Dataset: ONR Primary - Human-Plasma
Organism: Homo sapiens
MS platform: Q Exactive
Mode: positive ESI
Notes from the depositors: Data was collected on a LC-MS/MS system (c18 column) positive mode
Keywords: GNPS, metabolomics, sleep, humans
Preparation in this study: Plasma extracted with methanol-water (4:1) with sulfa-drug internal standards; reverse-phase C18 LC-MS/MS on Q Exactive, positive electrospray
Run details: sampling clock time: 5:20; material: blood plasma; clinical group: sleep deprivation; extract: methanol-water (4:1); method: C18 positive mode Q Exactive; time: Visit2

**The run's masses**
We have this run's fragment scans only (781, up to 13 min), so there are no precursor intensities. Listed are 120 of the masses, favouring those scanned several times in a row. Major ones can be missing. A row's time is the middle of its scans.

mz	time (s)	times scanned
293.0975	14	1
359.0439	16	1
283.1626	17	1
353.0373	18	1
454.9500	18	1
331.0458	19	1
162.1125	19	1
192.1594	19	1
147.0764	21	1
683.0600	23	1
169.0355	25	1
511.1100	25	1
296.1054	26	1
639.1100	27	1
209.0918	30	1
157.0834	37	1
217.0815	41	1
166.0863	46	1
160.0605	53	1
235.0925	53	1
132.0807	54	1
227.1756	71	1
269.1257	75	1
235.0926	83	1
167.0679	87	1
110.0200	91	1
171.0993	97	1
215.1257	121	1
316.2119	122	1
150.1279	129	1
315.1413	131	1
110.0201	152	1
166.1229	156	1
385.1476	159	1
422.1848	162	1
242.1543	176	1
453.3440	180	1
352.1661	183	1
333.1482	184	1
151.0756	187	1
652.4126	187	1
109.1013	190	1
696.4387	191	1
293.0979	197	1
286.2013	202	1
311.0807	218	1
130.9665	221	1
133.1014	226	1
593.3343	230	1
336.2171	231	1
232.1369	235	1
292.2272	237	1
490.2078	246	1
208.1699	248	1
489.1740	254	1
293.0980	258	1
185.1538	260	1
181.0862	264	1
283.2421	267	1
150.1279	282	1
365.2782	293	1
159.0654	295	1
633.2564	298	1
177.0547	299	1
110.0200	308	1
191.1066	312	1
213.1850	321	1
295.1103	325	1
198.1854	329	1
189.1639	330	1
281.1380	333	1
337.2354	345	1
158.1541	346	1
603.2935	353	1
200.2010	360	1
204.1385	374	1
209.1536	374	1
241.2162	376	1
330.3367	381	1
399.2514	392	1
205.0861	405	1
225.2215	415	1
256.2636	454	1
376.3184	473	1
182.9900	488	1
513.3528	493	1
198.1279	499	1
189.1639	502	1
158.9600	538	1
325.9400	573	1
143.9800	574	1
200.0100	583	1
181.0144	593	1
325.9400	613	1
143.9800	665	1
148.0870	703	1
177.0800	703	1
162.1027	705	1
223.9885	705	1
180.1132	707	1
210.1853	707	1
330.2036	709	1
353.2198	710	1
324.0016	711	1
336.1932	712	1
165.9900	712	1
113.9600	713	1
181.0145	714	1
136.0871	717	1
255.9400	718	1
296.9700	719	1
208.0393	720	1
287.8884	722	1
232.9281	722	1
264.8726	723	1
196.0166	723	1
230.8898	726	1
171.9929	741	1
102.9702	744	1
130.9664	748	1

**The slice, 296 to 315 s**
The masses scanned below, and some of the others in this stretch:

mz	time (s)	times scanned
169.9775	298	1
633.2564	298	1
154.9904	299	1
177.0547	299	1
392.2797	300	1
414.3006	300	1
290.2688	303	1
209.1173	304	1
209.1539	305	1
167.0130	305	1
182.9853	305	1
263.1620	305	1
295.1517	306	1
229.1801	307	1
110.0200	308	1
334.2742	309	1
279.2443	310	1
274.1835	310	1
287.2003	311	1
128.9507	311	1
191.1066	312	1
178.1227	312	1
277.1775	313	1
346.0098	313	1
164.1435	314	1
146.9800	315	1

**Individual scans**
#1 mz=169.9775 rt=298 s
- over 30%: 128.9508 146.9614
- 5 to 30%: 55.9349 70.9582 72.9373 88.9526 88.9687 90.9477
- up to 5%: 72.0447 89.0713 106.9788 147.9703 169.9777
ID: Likely inorganic or metal-containing ion.

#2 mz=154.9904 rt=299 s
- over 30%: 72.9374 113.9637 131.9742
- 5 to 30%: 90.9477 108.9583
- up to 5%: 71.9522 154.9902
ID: Likely inorganic or metal-containing ion.

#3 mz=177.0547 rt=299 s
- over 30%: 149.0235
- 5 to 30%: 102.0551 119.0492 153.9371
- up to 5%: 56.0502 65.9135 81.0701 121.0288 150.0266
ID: Likely Monoethyl phthalate, CCOC(=O)c1ccccc1C(=O)O (C10H10O4, [M+H-H2O]+).
Possible structures for C10H10O4 [M+H-H2O]+ (probability):
74% Monoethyl phthalate, CCOC(=O)c1ccccc1C(=O)O
26% not listed
Annotated peaks:
149.0235: C8H5O3+ (C2H4 lost)
119.0492: C8H7O+ (C2H2O2 lost)

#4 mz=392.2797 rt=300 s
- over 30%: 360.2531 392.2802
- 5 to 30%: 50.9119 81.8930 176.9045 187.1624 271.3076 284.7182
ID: Best ion formula, uncertain: C23H38NO4+.
Possible structures for C23H37NO4 [M+H]+ (probability):
42% CCN1CC2(C)CCC(OC)C34C5CC6C(OC)CC(O)(C(CC23)C14)C5C6O
3% COC(C)(OC)C1CCC2C3CC=C4CC(N)(O)CCC4(C)C3C(=O)CC21C
55% not listed
Annotated peaks:
392.2802: C23H38NO4+ precursor
360.2531: C22H34NO3+ (CH4O lost)

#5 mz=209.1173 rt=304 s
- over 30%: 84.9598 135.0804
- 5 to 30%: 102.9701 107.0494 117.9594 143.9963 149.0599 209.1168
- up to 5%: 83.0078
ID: Ion formula C12H17O3+; adduct and structure open. A better scan would help confirm this.

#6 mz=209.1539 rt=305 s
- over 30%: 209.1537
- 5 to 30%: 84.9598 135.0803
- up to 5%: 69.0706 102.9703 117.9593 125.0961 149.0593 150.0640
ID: Likely formula C13H20O2 ([M+H]+, ion C13H21O2+).

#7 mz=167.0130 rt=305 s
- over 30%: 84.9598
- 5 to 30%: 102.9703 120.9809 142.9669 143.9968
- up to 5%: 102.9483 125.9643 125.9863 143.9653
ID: Likely inorganic or metal-containing ion.

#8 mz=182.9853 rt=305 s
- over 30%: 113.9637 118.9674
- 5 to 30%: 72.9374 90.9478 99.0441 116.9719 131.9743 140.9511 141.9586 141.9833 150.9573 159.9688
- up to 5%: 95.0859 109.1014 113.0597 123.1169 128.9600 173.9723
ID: Likely inorganic or metal-containing ion.

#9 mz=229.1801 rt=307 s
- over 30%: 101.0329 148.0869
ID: Ion formula C13H25O3+; adduct and structure open. A better scan would help confirm this.

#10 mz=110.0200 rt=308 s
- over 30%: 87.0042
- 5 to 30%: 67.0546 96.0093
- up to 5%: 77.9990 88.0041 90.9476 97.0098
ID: Likely inorganic or metal-containing ion. A better scan would help confirm this.

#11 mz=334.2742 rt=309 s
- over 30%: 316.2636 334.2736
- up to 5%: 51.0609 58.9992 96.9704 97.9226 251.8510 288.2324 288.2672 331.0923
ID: Ion formula C21H36NO2+; adduct and structure open. A better scan would help confirm this.
Possible structures for C21H35NO2 [M+H]+ (probability):
6% Preubetain H, CC(O)CCCCCCCC1CC(O)C(Cc2ccccc2)N1C
4% CC(O)C1CCC2C3CCC4N(C)C(=O)CCC4(C)C3CCC12C
3% Preubetain I, CCC(O)CCCCCCC1CC(O)C(Cc2ccccc2)N1C
87% not listed
Annotated peaks:
334.2736: C21H36NO2+ precursor
316.2636: C21H34NO+ (H2O lost)
288.2324: C19H30NO+ (C2H6O lost)

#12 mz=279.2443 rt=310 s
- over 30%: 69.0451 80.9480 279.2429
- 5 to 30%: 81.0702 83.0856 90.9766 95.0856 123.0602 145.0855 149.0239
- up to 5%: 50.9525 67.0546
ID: Fragments with one fitting formula: 95.0856 C7H11+, 83.0856 C6H11+, 81.0702 C6H9+, 69.0451 C3H5N2+.

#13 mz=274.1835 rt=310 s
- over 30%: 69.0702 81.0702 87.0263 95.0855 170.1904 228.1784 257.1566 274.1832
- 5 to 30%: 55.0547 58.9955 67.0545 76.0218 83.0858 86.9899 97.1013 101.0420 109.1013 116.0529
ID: [M+H]+ of C14H27NO2S; a weak lead is 2-decyl-1,3-thiazolidine-4-carboxylic acid, CCCCCCCCCCC1NC(C(=O)O)CS1 or something close to it.
Annotated peaks:
274.1832: C14H28NO2S+ precursor
257.1566: C14H25O2S+ (NH3 lost)
228.1784: C13H26NS+ (CH2O2 lost)
170.1904: C11H24N+
116.0529: C5H10NS+
109.1013: C8H13+
101.0420: C5H9S+
97.1013: C7H13+
95.0855: C7H11+
87.0263: C4H7S+
86.9899: C3H3OS+
83.0858: C6H11+
81.0702: C6H9+
76.0218: C2H6NS+
69.0702: C5H9+
67.0545: C5H7+
58.9955: C2H3S+
55.0547: C4H7+

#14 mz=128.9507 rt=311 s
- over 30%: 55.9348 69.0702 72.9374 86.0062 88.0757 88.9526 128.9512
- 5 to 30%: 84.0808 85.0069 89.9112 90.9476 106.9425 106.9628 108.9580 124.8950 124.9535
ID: Probably not a sample metabolite as such: iron adduct ion, FeC2H3NO2+.

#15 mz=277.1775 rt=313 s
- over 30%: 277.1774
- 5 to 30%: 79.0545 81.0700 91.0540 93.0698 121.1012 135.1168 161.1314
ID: Best ion formula, uncertain: C15H26NaO3+.
Annotated peaks:
277.1774: C15H26NaO3+ precursor
135.1168: C10H15+
121.1012: C9H13+
93.0698: C7H9+
91.0540: C7H7+
81.0700: C6H9+
79.0545: C6H7+

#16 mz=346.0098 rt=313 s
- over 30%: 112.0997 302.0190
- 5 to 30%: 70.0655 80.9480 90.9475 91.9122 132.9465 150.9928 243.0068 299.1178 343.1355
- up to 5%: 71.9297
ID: Neutral losses: CO2 to 302.0190. Fragments with one fitting formula: 70.0655 C4H8N+.

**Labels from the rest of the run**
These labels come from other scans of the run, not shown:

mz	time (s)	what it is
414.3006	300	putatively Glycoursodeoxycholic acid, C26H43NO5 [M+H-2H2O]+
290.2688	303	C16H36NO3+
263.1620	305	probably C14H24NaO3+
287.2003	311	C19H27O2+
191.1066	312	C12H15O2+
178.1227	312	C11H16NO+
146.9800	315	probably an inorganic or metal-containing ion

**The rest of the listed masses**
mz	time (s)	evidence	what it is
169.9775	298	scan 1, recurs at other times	probably an inorganic or metal-containing ion (perhaps background, or a peak's tail)
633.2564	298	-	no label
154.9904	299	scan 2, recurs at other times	probably an inorganic or metal-containing ion (perhaps background, or a peak's tail)
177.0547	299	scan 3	likely Monoethyl phthalate, C10H10O4 [M+H-H2O]+, usually a lab contaminant
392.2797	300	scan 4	tentatively C23H38NO4+
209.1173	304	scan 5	probably C12H17O3+
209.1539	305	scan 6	probably C13H20O2 [M+H]+
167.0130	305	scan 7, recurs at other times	probably an inorganic or metal-containing ion (perhaps background, or a peak's tail)
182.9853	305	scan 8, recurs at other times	probably an inorganic or metal-containing ion (perhaps background, or a peak's tail)
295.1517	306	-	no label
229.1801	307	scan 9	probably C13H25O3+
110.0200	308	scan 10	probably an inorganic or metal-containing ion
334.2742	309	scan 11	probably C21H36NO2+
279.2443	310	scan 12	no label
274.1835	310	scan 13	tentatively 2-decyl-1,3-thiazolidine-4-carboxylic acid or an isomer, C14H27NO2S [M+H]+
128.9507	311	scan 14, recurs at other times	probably an iron adduct ion (perhaps background, or a peak's tail)
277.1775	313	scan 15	tentatively C15H26NaO3+
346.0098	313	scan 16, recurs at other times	no label (perhaps background, or a peak's tail)
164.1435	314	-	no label